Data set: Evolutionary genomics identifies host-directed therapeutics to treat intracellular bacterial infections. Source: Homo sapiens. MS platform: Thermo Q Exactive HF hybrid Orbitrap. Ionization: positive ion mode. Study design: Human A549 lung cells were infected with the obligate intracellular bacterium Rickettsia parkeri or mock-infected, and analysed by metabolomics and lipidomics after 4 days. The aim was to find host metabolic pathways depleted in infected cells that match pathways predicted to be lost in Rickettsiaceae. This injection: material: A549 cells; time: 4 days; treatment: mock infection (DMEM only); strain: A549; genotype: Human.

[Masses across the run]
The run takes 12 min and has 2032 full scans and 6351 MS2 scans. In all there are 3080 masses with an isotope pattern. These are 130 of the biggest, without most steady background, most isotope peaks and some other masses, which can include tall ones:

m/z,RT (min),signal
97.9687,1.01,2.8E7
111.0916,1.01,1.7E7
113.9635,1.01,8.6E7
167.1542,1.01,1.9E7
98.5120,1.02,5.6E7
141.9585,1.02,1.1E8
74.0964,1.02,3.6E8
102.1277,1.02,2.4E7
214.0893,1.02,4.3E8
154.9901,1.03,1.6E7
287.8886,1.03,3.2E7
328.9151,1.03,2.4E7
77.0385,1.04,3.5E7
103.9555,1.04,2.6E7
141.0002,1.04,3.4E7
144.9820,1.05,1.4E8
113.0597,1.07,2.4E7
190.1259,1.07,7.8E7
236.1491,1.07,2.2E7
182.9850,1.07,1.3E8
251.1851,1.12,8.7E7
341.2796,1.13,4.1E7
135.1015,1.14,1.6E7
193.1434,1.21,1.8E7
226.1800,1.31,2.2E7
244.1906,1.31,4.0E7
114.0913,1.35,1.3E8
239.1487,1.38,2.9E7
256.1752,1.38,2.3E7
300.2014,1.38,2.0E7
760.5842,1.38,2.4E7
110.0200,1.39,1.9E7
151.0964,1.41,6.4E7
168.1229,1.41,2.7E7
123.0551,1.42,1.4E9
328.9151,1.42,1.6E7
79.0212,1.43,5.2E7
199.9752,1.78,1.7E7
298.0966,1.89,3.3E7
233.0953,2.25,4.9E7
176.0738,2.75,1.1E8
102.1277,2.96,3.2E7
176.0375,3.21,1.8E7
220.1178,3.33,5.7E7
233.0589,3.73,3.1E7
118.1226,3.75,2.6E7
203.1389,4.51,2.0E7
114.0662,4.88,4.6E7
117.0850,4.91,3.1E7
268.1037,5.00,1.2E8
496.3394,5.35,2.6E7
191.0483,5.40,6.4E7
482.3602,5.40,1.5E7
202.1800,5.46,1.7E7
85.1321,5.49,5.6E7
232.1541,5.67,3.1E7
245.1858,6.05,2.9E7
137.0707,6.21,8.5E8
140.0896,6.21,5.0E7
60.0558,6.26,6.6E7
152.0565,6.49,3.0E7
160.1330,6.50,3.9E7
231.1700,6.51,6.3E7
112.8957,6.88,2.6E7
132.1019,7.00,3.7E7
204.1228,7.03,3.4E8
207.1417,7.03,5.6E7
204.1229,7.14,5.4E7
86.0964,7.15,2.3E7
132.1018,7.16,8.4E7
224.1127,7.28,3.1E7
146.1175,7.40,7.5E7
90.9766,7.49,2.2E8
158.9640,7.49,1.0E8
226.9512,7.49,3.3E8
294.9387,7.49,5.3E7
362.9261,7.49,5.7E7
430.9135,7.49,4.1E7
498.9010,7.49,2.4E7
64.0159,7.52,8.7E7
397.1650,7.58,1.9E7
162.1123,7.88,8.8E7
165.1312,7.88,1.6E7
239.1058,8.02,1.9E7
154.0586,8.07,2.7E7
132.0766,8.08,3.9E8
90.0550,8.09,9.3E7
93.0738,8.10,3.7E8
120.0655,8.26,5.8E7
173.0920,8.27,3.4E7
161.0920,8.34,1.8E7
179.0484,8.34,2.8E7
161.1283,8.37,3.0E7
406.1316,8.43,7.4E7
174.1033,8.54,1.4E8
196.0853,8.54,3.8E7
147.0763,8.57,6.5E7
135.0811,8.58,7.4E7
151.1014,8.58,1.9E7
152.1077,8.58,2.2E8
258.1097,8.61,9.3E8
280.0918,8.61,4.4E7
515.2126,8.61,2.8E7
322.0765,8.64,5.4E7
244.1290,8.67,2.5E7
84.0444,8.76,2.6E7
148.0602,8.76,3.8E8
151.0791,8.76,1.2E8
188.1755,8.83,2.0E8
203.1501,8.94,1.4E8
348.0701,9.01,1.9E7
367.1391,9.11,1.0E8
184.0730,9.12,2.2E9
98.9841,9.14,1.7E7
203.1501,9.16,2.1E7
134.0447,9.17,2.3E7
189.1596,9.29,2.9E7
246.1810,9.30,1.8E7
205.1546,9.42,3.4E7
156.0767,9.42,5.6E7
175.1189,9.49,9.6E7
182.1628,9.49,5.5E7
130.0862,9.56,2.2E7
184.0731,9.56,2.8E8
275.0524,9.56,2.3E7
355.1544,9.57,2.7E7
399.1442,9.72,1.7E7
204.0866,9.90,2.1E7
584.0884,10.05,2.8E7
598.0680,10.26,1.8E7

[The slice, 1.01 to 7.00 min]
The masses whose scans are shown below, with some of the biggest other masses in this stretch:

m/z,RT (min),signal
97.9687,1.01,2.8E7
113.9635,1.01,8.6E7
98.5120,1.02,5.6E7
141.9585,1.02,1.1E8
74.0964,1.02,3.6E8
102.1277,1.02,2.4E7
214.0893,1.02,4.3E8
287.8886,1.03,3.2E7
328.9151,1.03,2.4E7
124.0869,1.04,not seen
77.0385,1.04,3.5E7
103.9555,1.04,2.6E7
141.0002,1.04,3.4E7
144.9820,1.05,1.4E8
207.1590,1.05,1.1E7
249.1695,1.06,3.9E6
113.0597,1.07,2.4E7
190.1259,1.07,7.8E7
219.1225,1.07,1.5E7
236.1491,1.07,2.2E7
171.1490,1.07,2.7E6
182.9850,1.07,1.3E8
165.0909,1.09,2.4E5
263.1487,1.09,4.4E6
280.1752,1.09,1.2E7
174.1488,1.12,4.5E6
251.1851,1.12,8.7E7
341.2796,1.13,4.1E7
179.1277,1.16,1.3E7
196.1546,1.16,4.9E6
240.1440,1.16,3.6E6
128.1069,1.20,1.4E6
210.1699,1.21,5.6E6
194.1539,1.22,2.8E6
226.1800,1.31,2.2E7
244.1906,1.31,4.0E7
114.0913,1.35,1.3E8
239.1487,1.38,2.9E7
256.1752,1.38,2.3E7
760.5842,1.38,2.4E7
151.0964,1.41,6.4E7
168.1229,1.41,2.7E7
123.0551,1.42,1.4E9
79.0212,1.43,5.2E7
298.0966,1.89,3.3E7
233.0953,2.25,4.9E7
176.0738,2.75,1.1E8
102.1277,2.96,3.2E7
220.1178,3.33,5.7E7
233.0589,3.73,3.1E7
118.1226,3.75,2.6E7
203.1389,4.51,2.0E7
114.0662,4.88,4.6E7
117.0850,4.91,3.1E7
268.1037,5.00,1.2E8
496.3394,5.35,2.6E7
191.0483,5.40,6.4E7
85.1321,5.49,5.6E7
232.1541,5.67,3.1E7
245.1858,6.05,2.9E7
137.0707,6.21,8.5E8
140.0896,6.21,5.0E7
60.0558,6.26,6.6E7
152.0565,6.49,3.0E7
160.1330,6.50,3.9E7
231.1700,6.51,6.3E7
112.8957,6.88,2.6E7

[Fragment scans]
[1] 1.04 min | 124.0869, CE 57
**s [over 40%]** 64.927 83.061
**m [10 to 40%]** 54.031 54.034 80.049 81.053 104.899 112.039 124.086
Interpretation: Ion formula C6H10N3+; adduct and structure open. Estimated probability 1.00.
Peaks:
  m/z 124.086 C6H10N3+ (precursor)
  m/z 83.061 C4H7N2+ (C2H3N lost)
  m/z 80.049 C5H6N+ (CH4N2 lost)
  m/z 54.034 C3H4N+ (C3H6N2 lost)

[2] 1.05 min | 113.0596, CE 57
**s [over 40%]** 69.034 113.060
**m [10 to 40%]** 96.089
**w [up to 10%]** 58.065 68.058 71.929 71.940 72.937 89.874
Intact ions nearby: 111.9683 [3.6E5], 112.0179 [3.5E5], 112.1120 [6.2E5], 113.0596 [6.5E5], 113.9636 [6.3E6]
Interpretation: Ion formula C6H9O2+; adduct and structure open. Estimated probability 0.99.
Possible structures for C6H10O3 [M+H-H2O]+ (probability):
  (Hydroxyethyl)methacrylate, C=C(C)C(=O)OCCO (0.18)
  2-hydroxyethyl but-2-enoate, CC=CC(=O)OCCO (0.16)
  2-hydroxyethyl cyclopropanecarboxylate, O=C(OCCO)C1CC1 (in silico) (0.03)
  other (0.63)
Peaks:
  m/z 113.060 C6H9O2+ (precursor)
  m/z 69.034 C4H5O+ (C2H4O lost)

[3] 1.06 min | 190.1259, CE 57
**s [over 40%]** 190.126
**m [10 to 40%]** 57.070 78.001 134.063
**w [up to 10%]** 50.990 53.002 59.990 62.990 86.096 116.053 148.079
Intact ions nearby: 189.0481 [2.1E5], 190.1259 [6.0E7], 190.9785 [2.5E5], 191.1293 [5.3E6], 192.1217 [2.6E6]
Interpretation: Likely formula C9H19NOS ([M+H]+, ion C9H20NOS+). Estimated probability 0.86.
Peaks:
  m/z 190.126 C9H20NOS+ (precursor)
  m/z 148.079 C6H14NOS+ (C3H6 lost)
  m/z 134.063 C5H12NOS+ (C4H8 lost)
  m/z 86.096 C5H12N+ (C4H8OS lost)
  m/z 78.001 CH4NOS+ (C8H16 lost)
  m/z 59.990 CH2NS+ (C8H18O lost)
  m/z 57.070 C4H9+ (C5H11NOS lost)

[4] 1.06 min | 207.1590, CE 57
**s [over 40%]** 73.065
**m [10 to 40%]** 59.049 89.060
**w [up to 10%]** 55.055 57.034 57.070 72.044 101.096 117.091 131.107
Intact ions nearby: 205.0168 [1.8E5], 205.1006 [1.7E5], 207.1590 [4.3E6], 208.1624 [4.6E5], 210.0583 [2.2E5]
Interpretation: Likely formula C10H22O4 ([M+H]+, ion C10H23O4+). Estimated probability 0.98. Likely class: Organooxygen compounds.
Possible structures for C10H22O4 [M+H]+ (probability):
  COCC(C)OCC(C)OCC(C)O (0.23)
  3-[3-(3-methoxypropoxy)propoxy]propan-1-ol, COCCCOCCCOCCCO (0.05)
  1-[1-(2-methoxypropoxy)propan-2-yloxy]propan-2-ol, COC(C)COCC(C)OCC(C)O (0.03)
  other (0.69)
Peaks:
  m/z 131.107 C7H15O2+ (C3H8O2 lost)
  m/z 89.060 C4H9O2+ (C6H14O2 lost)
  m/z 73.065 C4H9O+ (C6H14O3 lost)
  m/z 59.049 C3H7O+ (C7H16O3 lost)
  m/z 57.070 C4H9+ (C6H14O4 lost)
  m/z 57.034 C3H5O+

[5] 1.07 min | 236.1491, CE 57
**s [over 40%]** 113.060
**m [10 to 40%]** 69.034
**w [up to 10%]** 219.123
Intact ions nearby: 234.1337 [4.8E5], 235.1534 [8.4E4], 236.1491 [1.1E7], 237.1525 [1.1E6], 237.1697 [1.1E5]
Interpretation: Likely formula C10H18O5 ([M+NH4]+, ion C10H22NO5+). Estimated probability 0.99.
Possible structures for C10H18O5 [M+NH4]+ (probability):
  2-[2-(2-hydroxyethoxy)ethoxy]ethyl 2-methylprop-2-enoate, C=C(C)C(=O)OCCOCCOCCO (0.13)
  O=C(OCCOCCOCCO)C1CC1 (in silico) (0.04)
  other (0.83)
Peaks:
  m/z 113.060 C6H9O2+
  m/z 69.034 C4H5O+

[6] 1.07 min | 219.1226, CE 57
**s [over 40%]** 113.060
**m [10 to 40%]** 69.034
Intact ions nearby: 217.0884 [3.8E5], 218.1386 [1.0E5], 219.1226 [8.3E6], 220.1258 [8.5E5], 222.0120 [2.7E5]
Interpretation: Appears at about the same time as scan 5, and together they fit one molecule, C10H18O5, as [M+NH4]+ there and [M+H]+ here. The ion is then C10H19O5+.
Peaks:
  m/z 113.060 C6H9O2+ (C4H10O3 lost)
  m/z 69.034 C4H5O+ (C6H14O4 lost)

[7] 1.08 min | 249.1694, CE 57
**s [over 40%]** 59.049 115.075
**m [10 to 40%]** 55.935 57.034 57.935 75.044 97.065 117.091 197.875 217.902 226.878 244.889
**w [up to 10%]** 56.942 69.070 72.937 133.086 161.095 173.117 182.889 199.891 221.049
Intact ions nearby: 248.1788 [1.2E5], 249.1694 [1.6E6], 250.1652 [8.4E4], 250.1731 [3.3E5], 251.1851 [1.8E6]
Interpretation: Likely formula C12H24O5 ([M+H]+, ion C12H25O5+). Estimated probability 0.94. Likely class: Organooxygen compounds.
Peaks:
  m/z 173.117 C9H17O3+ (C3H8O2 lost)
  m/z 161.095 C11H13O+
  m/z 133.086 C6H13O3+ (C6H12O2 lost)
  m/z 117.091 C6H13O2+ (C6H12O3 lost)
  m/z 115.075 C6H11O2+ (C6H14O3 lost)
  m/z 97.065 C6H9O+
  m/z 75.044 C3H7O2+ (C9H18O3 lost)
  m/z 59.049 C3H7O+ (C9H18O4 lost)
  m/z 57.034 C3H5O+ (C9H20O4 lost)

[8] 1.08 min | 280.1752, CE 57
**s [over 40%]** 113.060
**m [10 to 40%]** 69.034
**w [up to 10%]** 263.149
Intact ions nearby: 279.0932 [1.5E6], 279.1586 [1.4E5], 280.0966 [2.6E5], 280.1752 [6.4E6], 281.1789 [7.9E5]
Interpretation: Likely formula C12H22O6 ([M+NH4]+, ion C12H26NO6+). Estimated probability 1.00.
Possible structures for C12H22O6 [M+NH4]+ (probability):
  C=C(C)C(=O)OCCOCCOCCOCCO (0.11)
  O=C(OCCOCCOCCOCCO)C1CC1 (in silico) (0.04)
  other (0.85)
Peaks:
  m/z 263.149 C12H23O6+ (NH3 lost)
  m/z 113.060 C6H9O2+
  m/z 69.034 C4H5O+

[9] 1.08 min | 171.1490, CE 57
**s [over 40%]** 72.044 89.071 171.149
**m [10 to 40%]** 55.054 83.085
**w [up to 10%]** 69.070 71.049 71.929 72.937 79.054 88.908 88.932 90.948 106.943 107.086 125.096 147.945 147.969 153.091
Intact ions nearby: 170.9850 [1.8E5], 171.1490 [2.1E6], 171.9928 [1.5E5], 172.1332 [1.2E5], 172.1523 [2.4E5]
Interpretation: Likely 3-Cyclohexyl-1,1-dimethylurea, CN(C)C(=O)NC1CCCCC1 (C9H18N2O, [M+H]+). Estimated probability 0.70.
Possible structures for C9H18N2O [M+H]+ (probability):
  3-Cyclohexyl-1,1-dimethylurea, CN(C)C(=O)NC1CCCCC1 (0.70)
  other (0.30)
Peaks:
  m/z 171.149 C9H19N2O+ (precursor)
  m/z 125.096 C8H13O+ (CH6N2 lost)
  m/z 89.071 C3H9N2O+ (C6H10 lost)
  m/z 83.085 C6H11+ (C3H8N2O lost)
  m/z 72.044 C3H6NO+ (C6H13N lost)
  m/z 55.054 C4H7+ (C5H12N2O lost)

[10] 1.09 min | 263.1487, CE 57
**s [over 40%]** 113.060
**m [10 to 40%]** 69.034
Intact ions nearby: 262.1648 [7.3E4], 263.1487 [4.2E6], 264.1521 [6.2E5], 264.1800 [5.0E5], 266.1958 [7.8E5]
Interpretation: Elutes with scan 8, and the two masses fit one molecule, C12H22O6, as [M+NH4]+ there and [M+H]+ here. The ion is then C12H23O6+.
Peaks:
  m/z 113.060 C6H9O2+ (C6H14O4 lost)
  m/z 69.034 C4H5O+ (C8H18O5 lost)

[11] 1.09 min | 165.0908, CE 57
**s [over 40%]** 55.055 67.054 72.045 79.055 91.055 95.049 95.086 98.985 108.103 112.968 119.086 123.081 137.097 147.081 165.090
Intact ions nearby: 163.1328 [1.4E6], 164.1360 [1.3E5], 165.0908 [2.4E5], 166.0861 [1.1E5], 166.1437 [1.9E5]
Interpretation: Ion formula C10H13O2+; adduct and structure open. Estimated probability 1.00.
Peaks:
  m/z 165.090 C10H13O2+ (precursor)
  m/z 147.081 C10H11O+ (H2O lost)
  m/z 137.097 C9H13O+ (CO lost)
  m/z 123.081 C8H11O+ (C2H2O lost)
  m/z 119.086 C9H11+ (CH2O2 lost)
  m/z 95.086 C7H11+ (C3H2O2 lost)
  m/z 95.049 C6H7O+ (C4H6O lost)
  m/z 91.055 C7H7+ (C3H6O2 lost)
  m/z 79.055 C6H7+ (C4H6O2 lost)
  m/z 67.054 C5H7+ (C5H6O2 lost)

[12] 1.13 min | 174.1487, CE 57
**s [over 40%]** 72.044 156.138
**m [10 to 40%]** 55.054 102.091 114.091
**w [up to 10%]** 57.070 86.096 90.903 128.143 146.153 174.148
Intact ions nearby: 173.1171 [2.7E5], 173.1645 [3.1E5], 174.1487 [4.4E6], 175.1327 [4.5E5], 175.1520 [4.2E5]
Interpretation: Likely formula C9H19NO2 ([M+H]+, ion C9H20NO2+). Estimated probability 0.98.
Peaks:
  m/z 174.148 C9H20NO2+ (precursor)
  m/z 156.138 C9H18NO+ (H2O lost)
  m/z 128.143 C8H18N+ (CH2O2 lost)
  m/z 114.091 C6H12NO+ (C3H8O lost)
  m/z 102.091 C5H12NO+ (C4H8O lost)
  m/z 86.096 C5H12N+ (C4H8O2 lost)
  m/z 72.044 C3H6NO+ (C6H14O lost)
  m/z 57.070 C4H9+ (C5H11NO2 lost)
  m/z 55.054 C4H7+ (C5H13NO2 lost)

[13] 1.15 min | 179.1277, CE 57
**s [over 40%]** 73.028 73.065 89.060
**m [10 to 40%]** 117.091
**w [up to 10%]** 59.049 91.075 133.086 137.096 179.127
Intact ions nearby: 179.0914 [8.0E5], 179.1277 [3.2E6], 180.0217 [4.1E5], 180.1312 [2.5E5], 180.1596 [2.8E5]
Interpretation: Ion formula C8H19O4+; adduct and structure open. Estimated probability 1.00. Likely class: Organooxygen compounds.
Peaks:
  m/z 179.127 C8H19O4+ (precursor)
  m/z 133.086 C6H13O3+ (C2H6O lost)
  m/z 117.091 C6H13O2+ (C2H6O2 lost)
  m/z 89.060 C4H9O2+ (C4H10O2 lost)
  m/z 73.065 C4H9O+ (C4H10O3 lost)
  m/z 73.028 C3H5O2+

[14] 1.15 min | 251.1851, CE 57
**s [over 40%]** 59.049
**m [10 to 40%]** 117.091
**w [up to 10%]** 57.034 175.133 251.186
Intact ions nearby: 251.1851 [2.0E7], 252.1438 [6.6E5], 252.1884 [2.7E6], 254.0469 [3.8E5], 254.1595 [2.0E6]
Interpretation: Ion formula C12H27O5+; adduct and structure open. Estimated probability 1.00. Likely class: Organooxygen compounds.
Peaks:
  m/z 251.186 C12H27O5+ (precursor)
  m/z 117.091 C6H13O2+ (C6H14O3 lost)
  m/z 59.049 C3H7O+ (C9H20O4 lost)
  m/z 57.034 C3H5O+

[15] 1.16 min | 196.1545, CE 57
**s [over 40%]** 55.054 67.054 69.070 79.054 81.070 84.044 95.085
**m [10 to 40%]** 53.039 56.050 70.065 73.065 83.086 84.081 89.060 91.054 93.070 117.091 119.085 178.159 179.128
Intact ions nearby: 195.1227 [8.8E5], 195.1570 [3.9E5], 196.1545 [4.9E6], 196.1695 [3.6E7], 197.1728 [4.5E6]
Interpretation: Ion formula C8H22NO4+; adduct and structure open. Estimated probability 0.93. Likely class: Organooxygen compounds. Another ion of the same compound would help confirm this.
Peaks:
  m/z 179.128 C8H19O4+ (NH3 lost)
  m/z 117.091 C6H13O2+
  m/z 95.085 C7H11+
  m/z 93.070 C7H9+
  m/z 91.054 C7H7+
  m/z 89.060 C4H9O2+
  m/z 83.086 C6H11+
  m/z 81.070 C6H9+
  m/z 79.054 C6H7+
  m/z 73.065 C4H9O+
  m/z 69.070 C5H9+
  m/z 67.054 C5H7+
  m/z 55.054 C4H7+
  m/z 53.039 C4H5+

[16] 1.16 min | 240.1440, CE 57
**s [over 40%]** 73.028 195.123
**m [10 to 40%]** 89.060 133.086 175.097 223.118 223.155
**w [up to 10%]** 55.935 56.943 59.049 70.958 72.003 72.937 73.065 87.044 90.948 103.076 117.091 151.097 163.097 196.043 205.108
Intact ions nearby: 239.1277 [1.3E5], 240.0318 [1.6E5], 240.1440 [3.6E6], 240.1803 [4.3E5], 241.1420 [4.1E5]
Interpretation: Ion formula C9H22NO6+; adduct and structure open. Estimated probability 1.00. Likely class: Carboxylic acids and derivatives.
Peaks:
  m/z 223.118 C9H19O6+ (NH3 lost)
  m/z 205.108 C9H17O5+ (H2O + NH3 lost)
  m/z 195.123 C8H19O5+ (CH3NO lost)
  m/z 175.097 C8H15O4+
  m/z 163.097 C7H15O4+ (C2H7NO2 lost)
  m/z 133.086 C6H13O3+ (C3H9NO3 lost)
  m/z 117.091 C6H13O2+ (C3H9NO4 lost)
  m/z 89.060 C4H9O2+ (C5H13NO4 lost)
  m/z 87.044 C4H7O2+
  m/z 73.065 C4H9O+ (C5H13NO5 lost)
  m/z 73.028 C3H5O2+
  m/z 59.049 C3H7O+ (C6H15NO5 lost)

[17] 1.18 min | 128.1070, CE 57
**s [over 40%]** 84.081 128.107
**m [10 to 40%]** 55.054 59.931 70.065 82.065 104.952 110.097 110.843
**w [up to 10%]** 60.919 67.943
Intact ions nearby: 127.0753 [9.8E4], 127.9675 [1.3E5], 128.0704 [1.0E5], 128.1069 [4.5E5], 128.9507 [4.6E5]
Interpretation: Ion formula C7H14NO+; adduct and structure open. Estimated probability 0.96.
Peaks:
  m/z 128.107 C7H14NO+ (precursor)
  m/z 110.097 C7H12N+ (H2O lost)
  m/z 84.081 C5H10N+ (C2H4O lost)
  m/z 82.065 C5H8N+ (C2H6O lost)
  m/z 70.065 C4H8N+ (C3H6O lost)
  m/z 55.054 C4H7+ (C3H7NO lost)

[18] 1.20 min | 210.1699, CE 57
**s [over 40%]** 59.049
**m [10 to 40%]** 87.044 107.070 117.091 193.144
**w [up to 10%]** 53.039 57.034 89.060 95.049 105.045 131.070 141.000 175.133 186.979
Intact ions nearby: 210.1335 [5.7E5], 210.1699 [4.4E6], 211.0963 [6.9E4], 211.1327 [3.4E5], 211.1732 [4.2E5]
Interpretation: Likely formula C9H20O4 ([M+NH4]+, ion C9H24NO4+). Estimated probability 0.94. Likely class: Organooxygen compounds.
Possible structures for C9H20O4 [M+NH4]+ (probability):
  1-[2-(2-hydroxypropoxy)propoxy]propan-2-ol, CC(O)COCC(C)OCC(C)O (0.14)
  3-[3-(3-hydroxypropoxy)propoxy]propan-1-ol, OCCCOCCCOCCCO (0.12)
  2-[2-(2-hydroxypropoxy)propoxy]propan-1-ol, CC(O)COC(C)COC(C)CO (0.07)
  other (0.67)
Peaks:
  m/z 193.144 C9H21O4+ (NH3 lost)
  m/z 117.091 C6H13O2+
  m/z 107.070 C4H11O3+ (C5H13NO lost)
  m/z 95.049 C6H7O+
  m/z 87.044 C4H7O2+
  m/z 59.049 C3H7O+
  m/z 57.034 C3H5O+

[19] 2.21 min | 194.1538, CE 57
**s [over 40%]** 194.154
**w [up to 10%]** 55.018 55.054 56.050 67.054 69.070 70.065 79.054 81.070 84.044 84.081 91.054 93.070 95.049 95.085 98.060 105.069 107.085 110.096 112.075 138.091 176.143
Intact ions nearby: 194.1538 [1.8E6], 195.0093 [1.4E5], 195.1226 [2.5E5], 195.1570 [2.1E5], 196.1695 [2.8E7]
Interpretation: Likely formula C12H19NO ([M+H]+, ion C12H20NO+). Estimated probability 0.86.
Possible structures for C12H19NO [M+H]+ (probability):
  1-azatricyclo[7.3.1.05,13]tridecan-2-one, O=C1CCC2CCCC3CCCN1C32 (0.15)
  4-methyl-9-azatricyclo[7.3.0.03,5]dodecan-8-one, CC1C2CCC(=O)N3CCCC3CC12 (0.06)
  C=CCC1CCCC(=O)N2CCCC12 (0.05)
  other (0.74)
Peaks:
  m/z 194.154 C12H20NO+ (precursor)
  m/z 176.143 C12H18N+ (H2O lost)
  m/z 138.091 C8H12NO+ (C4H8 lost)
  m/z 112.075 C6H10NO+ (C6H10 lost)
  m/z 110.096 C7H12N+ (C5H8O lost)
  m/z 107.085 C8H11+ (C4H9NO lost)
  m/z 105.069 C8H9+ (C4H11NO lost)
  m/z 98.060 C5H8NO+ (C7H12 lost)
  m/z 95.085 C7H11+ (C5H9NO lost)
  m/z 95.049 C6H7O+ (C6H13N lost)
  m/z 93.070 C7H9+ (C5H11NO lost)
  m/z 91.054 C7H7+ (C5H13NO lost)
  m/z 84.081 C5H10N+ (C7H10O lost)
  m/z 84.044 C4H6NO+ (C8H14 lost)
  m/z 81.070 C6H9+ (C6H11NO lost)
  m/z 79.054 C6H7+ (C6H13NO lost)
  m/z 70.065 C4H8N+ (C8H12O lost)
  m/z 69.070 C5H9+ (C7H11NO lost)
  m/z 67.054 C5H7+ (C7H13NO lost)
  m/z 56.050 C3H6N+ (C9H14O lost)
  m/z 55.054 C4H7+ (C8H13NO lost)
  m/z 55.018 C3H3O+ (C9H17N lost)

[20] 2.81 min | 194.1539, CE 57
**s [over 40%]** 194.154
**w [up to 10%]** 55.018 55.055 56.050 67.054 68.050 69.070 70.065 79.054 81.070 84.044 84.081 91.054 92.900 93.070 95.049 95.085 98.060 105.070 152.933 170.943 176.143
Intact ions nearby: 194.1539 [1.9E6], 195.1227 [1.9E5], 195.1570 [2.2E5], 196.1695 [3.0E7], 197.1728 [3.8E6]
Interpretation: Likely formula C12H19NO ([M+H]+, ion C12H20NO+). Estimated probability 0.86.
Possible structures for C12H19NO [M+H]+ (probability):
  1-azatricyclo[7.3.1.05,13]tridecan-2-one, O=C1CCC2CCCC3CCCN1C32 (0.15)
  4-methyl-9-azatricyclo[7.3.0.03,5]dodecan-8-one, CC1C2CCC(=O)N3CCCC3CC12 (0.06)
  C=CCC1CCCC(=O)N2CCCC12 (0.05)
  other (0.74)
Peaks:
  m/z 194.154 C12H20NO+ (precursor)
  m/z 176.143 C12H18N+ (H2O lost)
  m/z 105.070 C8H9+ (C4H11NO lost)
  m/z 98.060 C5H8NO+ (C7H12 lost)
  m/z 95.085 C7H11+ (C5H9NO lost)
  m/z 95.049 C6H7O+ (C6H13N lost)
  m/z 93.070 C7H9+ (C5H11NO lost)
  m/z 91.054 C7H7+ (C5H13NO lost)
  m/z 84.081 C5H10N+ (C7H10O lost)
  m/z 84.044 C4H6NO+ (C8H14 lost)
  m/z 81.070 C6H9+ (C6H11NO lost)
  m/z 79.054 C6H7+ (C6H13NO lost)
  m/z 70.065 C4H8N+ (C8H12O lost)
  m/z 69.070 C5H9+ (C7H11NO lost)
  m/z 68.050 C4H6N+ (C8H14O lost)
  m/z 67.054 C5H7+ (C7H13NO lost)
  m/z 56.050 C3H6N+ (C9H14O lost)
  m/z 55.055 C4H7+ (C8H13NO lost)
  m/z 55.018 C3H3O+ (C9H17N lost)

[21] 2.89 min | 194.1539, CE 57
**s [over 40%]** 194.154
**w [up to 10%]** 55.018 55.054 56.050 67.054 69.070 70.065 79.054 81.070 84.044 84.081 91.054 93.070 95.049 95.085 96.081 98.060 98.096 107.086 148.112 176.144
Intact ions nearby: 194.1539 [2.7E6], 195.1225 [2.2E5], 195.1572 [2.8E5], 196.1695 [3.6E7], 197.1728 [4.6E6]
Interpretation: Likely formula C12H19NO ([M+H]+, ion C12H20NO+). Estimated probability 0.86.
Possible structures for C12H19NO [M+H]+ (probability):
  1-azatricyclo[7.3.1.05,13]tridecan-2-one, O=C1CCC2CCCC3CCCN1C32 (0.15)
  4-methyl-9-azatricyclo[7.3.0.03,5]dodecan-8-one, CC1C2CCC(=O)N3CCCC3CC12 (0.06)
  C=CCC1CCCC(=O)N2CCCC12 (0.05)
  other (0.74)
Peaks:
  m/z 194.154 C12H20NO+ (precursor)
  m/z 176.144 C12H18N+ (H2O lost)
  m/z 148.112 C10H14N+ (C2H6O lost)
  m/z 107.086 C8H11+ (C4H9NO lost)
  m/z 98.096 C6H12N+ (C6H8O lost)
  m/z 98.060 C5H8NO+ (C7H12 lost)
  m/z 96.081 C6H10N+ (C6H10O lost)
  m/z 95.085 C7H11+ (C5H9NO lost)
  m/z 95.049 C6H7O+ (C6H13N lost)
  m/z 93.070 C7H9+ (C5H11NO lost)
  m/z 91.054 C7H7+ (C5H13NO lost)
  m/z 84.081 C5H10N+ (C7H10O lost)
  m/z 84.044 C4H6NO+ (C8H14 lost)
  m/z 81.070 C6H9+ (C6H11NO lost)
  m/z 79.054 C6H7+ (C6H13NO lost)
  m/z 70.065 C4H8N+ (C8H12O lost)
  m/z 69.070 C5H9+ (C7H11NO lost)
  m/z 67.054 C5H7+ (C7H13NO lost)
  m/z 56.050 C3H6N+ (C9H14O lost)
  m/z 55.054 C4H7+ (C8H13NO lost)
  m/z 55.018 C3H3O+ (C9H17N lost)

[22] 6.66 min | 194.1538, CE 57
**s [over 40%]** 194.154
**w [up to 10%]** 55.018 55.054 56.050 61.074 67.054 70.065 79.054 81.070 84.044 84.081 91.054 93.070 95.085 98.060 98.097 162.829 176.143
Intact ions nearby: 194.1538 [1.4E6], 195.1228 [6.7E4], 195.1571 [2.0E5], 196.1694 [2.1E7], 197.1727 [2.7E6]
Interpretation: Likely formula C12H19NO ([M+H]+, ion C12H20NO+). Estimated probability 0.85.
Possible structures for C12H19NO [M+H]+ (probability):
  1-azatricyclo[7.3.1.05,13]tridecan-2-one, O=C1CCC2CCCC3CCCN1C32 (0.15)
  4-methyl-9-azatricyclo[7.3.0.03,5]dodecan-8-one, CC1C2CCC(=O)N3CCCC3CC12 (0.06)
  C=CCC1CCCC(=O)N2CCCC12 (0.05)
  other (0.74)
Peaks:
  m/z 194.154 C12H20NO+ (precursor)
  m/z 176.143 C12H18N+ (H2O lost)
  m/z 98.097 C6H12N+ (C6H8O lost)
  m/z 98.060 C5H8NO+ (C7H12 lost)
  m/z 95.085 C7H11+ (C5H9NO lost)
  m/z 93.070 C7H9+ (C5H11NO lost)
  m/z 91.054 C7H7+ (C5H13NO lost)
  m/z 84.081 C5H10N+ (C7H10O lost)
  m/z 84.044 C4H6NO+ (C8H14 lost)
  m/z 81.070 C6H9+ (C6H11NO lost)
  m/z 79.054 C6H7+ (C6H13NO lost)
  m/z 70.065 C4H8N+ (C8H12O lost)
  m/z 67.054 C5H7+ (C7H13NO lost)
  m/z 56.050 C3H6N+ (C9H14O lost)
  m/z 55.054 C4H7+ (C8H13NO lost)
  m/z 55.018 C3H3O+ (C9H17N lost)

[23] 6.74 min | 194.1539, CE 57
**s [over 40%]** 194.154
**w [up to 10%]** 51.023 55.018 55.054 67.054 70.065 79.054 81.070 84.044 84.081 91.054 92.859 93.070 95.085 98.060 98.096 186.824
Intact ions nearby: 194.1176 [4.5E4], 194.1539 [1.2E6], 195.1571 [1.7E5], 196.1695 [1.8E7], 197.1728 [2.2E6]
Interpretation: Likely formula C12H19NO ([M+H]+, ion C12H20NO+). Estimated probability 0.84.
Possible structures for C12H19NO [M+H]+ (probability):
  1-azatricyclo[7.3.1.05,13]tridecan-2-one, O=C1CCC2CCCC3CCCN1C32 (0.15)
  4-methyl-9-azatricyclo[7.3.0.03,5]dodecan-8-one, CC1C2CCC(=O)N3CCCC3CC12 (0.06)
  C=CCC1CCCC(=O)N2CCCC12 (0.05)
  other (0.74)
Peaks:
  m/z 194.154 C12H20NO+ (precursor)
  m/z 98.096 C6H12N+ (C6H8O lost)
  m/z 98.060 C5H8NO+ (C7H12 lost)
  m/z 95.085 C7H11+ (C5H9NO lost)
  m/z 93.070 C7H9+ (C5H11NO lost)
  m/z 91.054 C7H7+ (C5H13NO lost)
  m/z 84.081 C5H10N+ (C7H10O lost)
  m/z 84.044 C4H6NO+ (C8H14 lost)
  m/z 81.070 C6H9+ (C6H11NO lost)
  m/z 79.054 C6H7+ (C6H13NO lost)
  m/z 70.065 C4H8N+ (C8H12O lost)
  m/z 67.054 C5H7+ (C7H13NO lost)
  m/z 55.054 C4H7+ (C8H13NO lost)
  m/z 55.018 C3H3O+ (C9H17N lost)
  m/z 51.023 C4H3+ (C8H17NO lost)

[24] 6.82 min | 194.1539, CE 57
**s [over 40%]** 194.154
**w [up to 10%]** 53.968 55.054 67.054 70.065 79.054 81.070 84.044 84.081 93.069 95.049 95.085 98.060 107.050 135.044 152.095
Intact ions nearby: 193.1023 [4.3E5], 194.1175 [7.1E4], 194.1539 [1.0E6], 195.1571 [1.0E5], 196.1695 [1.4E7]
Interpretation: Likely formula C12H19NO ([M+H]+, ion C12H20NO+). Estimated probability 0.82.
Possible structures for C12H19NO [M+H]+ (probability):
  1-azatricyclo[7.3.1.05,13]tridecan-2-one, O=C1CCC2CCCC3CCCN1C32 (0.15)
  4-methyl-9-azatricyclo[7.3.0.03,5]dodecan-8-one, CC1C2CCC(=O)N3CCCC3CC12 (0.06)
  C=CCC1CCCC(=O)N2CCCC12 (0.05)
  other (0.74)
Peaks:
  m/z 194.154 C12H20NO+ (precursor)
  m/z 107.050 C7H7O+ (C5H13N lost)
  m/z 98.060 C5H8NO+ (C7H12 lost)
  m/z 95.085 C7H11+ (C5H9NO lost)
  m/z 95.049 C6H7O+ (C6H13N lost)
  m/z 93.069 C7H9+ (C5H11NO lost)
  m/z 84.081 C5H10N+ (C7H10O lost)
  m/z 84.044 C4H6NO+ (C8H14 lost)
  m/z 81.070 C6H9+ (C6H11NO lost)
  m/z 79.054 C6H7+ (C6H13NO lost)
  m/z 70.065 C4H8N+ (C8H12O lost)
  m/z 67.054 C5H7+ (C7H13NO lost)
  m/z 55.054 C4H7+ (C8H13NO lost)

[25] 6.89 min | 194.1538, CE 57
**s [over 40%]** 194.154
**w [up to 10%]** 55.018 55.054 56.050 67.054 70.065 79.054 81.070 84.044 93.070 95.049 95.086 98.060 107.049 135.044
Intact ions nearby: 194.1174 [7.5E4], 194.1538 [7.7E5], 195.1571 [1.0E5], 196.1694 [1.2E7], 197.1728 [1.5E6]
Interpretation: Likely formula C12H19NO ([M+H]+, ion C12H20NO+). Estimated probability 0.83.
Possible structures for C12H19NO [M+H]+ (probability):
  1-azatricyclo[7.3.1.05,13]tridecan-2-one, O=C1CCC2CCCC3CCCN1C32 (0.15)
  4-methyl-9-azatricyclo[7.3.0.03,5]dodecan-8-one, CC1C2CCC(=O)N3CCCC3CC12 (0.06)
  C=CCC1CCCC(=O)N2CCCC12 (0.05)
  other (0.74)
Peaks:
  m/z 194.154 C12H20NO+ (precursor)
  m/z 107.049 C7H7O+ (C5H13N lost)
  m/z 98.060 C5H8NO+ (C7H12 lost)
  m/z 95.086 C7H11+ (C5H9NO lost)
  m/z 95.049 C6H7O+ (C6H13N lost)
  m/z 93.070 C7H9+ (C5H11NO lost)
  m/z 84.044 C4H6NO+ (C8H14 lost)
  m/z 81.070 C6H9+ (C6H11NO lost)
  m/z 79.054 C6H7+ (C6H13NO lost)
  m/z 70.065 C4H8N+ (C8H12O lost)
  m/z 67.054 C5H7+ (C7H13NO lost)
  m/z 56.050 C3H6N+ (C9H14O lost)
  m/z 55.054 C4H7+ (C8H13NO lost)
  m/z 55.018 C3H3O+ (C9H17N lost)

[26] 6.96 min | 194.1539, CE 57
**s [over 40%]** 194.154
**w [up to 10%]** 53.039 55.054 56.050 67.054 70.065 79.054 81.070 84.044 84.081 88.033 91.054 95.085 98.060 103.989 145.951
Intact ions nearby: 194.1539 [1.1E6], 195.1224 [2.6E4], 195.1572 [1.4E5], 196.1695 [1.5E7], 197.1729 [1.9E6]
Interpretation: Likely formula C12H19NO ([M+H]+, ion C12H20NO+). Estimated probability 0.83.
Possible structures for C12H19NO [M+H]+ (probability):
  1-azatricyclo[7.3.1.05,13]tridecan-2-one, O=C1CCC2CCCC3CCCN1C32 (0.15)
  4-methyl-9-azatricyclo[7.3.0.03,5]dodecan-8-one, CC1C2CCC(=O)N3CCCC3CC12 (0.06)
  C=CCC1CCCC(=O)N2CCCC12 (0.05)
  other (0.74)
Peaks:
  m/z 194.154 C12H20NO+ (precursor)
  m/z 98.060 C5H8NO+ (C7H12 lost)
  m/z 95.085 C7H11+ (C5H9NO lost)
  m/z 91.054 C7H7+ (C5H13NO lost)
  m/z 84.081 C5H10N+ (C7H10O lost)
  m/z 84.044 C4H6NO+ (C8H14 lost)
  m/z 81.070 C6H9+ (C6H11NO lost)
  m/z 79.054 C6H7+ (C6H13NO lost)
  m/z 70.065 C4H8N+ (C8H12O lost)
  m/z 67.054 C5H7+ (C7H13NO lost)
  m/z 56.050 C3H6N+ (C9H14O lost)
  m/z 55.054 C4H7+ (C8H13NO lost)
  m/z 53.039 C4H5+ (C8H15NO lost)

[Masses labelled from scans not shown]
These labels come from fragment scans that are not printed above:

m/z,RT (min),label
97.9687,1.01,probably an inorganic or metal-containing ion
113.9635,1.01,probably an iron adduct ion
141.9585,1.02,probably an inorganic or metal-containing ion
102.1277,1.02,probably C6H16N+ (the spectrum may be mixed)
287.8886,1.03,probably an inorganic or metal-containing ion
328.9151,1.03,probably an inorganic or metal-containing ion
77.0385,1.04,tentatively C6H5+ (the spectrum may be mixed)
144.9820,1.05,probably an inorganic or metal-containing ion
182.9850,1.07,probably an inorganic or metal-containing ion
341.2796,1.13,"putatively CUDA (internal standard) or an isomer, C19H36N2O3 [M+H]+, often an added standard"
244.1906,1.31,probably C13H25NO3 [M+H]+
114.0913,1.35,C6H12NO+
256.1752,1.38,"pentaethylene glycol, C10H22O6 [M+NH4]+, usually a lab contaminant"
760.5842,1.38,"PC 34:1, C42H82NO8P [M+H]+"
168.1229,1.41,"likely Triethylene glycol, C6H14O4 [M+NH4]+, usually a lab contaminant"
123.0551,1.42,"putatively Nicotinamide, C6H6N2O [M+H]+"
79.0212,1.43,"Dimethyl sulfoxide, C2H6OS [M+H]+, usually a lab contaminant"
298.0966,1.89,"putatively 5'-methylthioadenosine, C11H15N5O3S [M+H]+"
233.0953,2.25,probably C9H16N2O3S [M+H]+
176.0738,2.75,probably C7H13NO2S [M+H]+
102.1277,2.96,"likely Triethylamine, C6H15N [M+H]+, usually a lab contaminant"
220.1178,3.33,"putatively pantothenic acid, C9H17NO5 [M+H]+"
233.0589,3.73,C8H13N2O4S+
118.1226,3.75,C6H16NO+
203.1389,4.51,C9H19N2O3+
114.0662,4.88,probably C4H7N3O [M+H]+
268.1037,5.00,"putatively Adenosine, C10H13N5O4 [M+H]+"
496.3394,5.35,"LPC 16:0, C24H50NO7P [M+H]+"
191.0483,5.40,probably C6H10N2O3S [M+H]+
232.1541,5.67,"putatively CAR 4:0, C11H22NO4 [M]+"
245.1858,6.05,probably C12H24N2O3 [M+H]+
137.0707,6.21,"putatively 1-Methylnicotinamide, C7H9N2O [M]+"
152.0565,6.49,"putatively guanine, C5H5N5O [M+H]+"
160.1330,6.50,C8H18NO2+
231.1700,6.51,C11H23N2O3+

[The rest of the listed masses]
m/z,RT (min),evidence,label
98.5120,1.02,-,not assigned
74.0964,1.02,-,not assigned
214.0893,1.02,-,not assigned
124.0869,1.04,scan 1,"C6H10N3+ (not in the survey scan, so doubtful)"
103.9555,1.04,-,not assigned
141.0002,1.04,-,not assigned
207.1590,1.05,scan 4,probably C10H22O4 [M+H]+
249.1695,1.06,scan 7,probably C12H24O5 [M+H]+
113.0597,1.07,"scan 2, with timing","C6H9O2+, probably an in-source fragment of the molecule that gives 236.1491 (C10H18O5)"
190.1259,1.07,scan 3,probably C9H19NOS [M+H]+
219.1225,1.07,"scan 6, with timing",probably [M+H]+ of the molecule that gives 236.1491 (C10H18O5)
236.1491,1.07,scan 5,probably C10H18O5 [M+NH4]+
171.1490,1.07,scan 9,"likely 3-Cyclohexyl-1,1-dimethylurea, C9H18N2O [M+H]+"
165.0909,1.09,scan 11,C10H13O2+
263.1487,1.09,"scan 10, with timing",probably [M+H]+ of the molecule that gives 280.1752 (C12H22O6)
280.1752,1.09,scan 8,probably C12H22O6 [M+NH4]+
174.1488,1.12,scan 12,probably C9H19NO2 [M+H]+
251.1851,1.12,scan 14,C12H27O5+
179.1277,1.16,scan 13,C8H19O4+
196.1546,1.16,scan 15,"probably C8H22NO4+, in a PEG-type series, so probably a contaminant"
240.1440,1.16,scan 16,C9H22NO6+
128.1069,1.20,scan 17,C7H14NO+
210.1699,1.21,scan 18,probably C9H20O4 [M+NH4]+
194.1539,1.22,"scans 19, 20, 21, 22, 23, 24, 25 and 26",probably C12H19NO [M+H]+
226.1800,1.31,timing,probably [M+H-H2O]+ of the molecule that gives 244.1906 (C13H25NO3)
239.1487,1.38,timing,"probably [M+H]+ of the molecule that gives 256.1752 (pentaethylene glycol), usually a lab contaminant"
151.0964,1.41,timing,"probably [M+H]+ of the molecule that gives 168.1229 (likely Triethylene glycol), usually a lab contaminant"
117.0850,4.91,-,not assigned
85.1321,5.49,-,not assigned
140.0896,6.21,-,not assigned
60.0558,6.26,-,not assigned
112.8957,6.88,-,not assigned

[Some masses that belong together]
- At 1.07 min, 3 masses probably come from one molecule, C10H18O5: 236.1491 [M+NH4]+, 219.1225 [M+H]+ and 113.0597 fragment.
- At 1.09 min, 2 masses probably come from one molecule, C12H22O6: 280.1752 [M+NH4]+ and 263.1487 [M+H]+.
- At 1.31 min, 2 masses probably come from one molecule, C13H25NO3: 244.1906 [M+H]+ and 226.1800 [M+H-H2O]+.
- At 1.38 min, 2 masses probably come from one molecule, pentaethylene glycol (C10H22O6), usually a lab contaminant: 256.1752 [M+NH4]+ and 239.1487 [M+H]+.
- At 1.41 min, 2 masses probably come from one molecule, likely Triethylene glycol (C6H14O4), usually a lab contaminant: 168.1229 [M+NH4]+ and 151.0964 [M+H]+.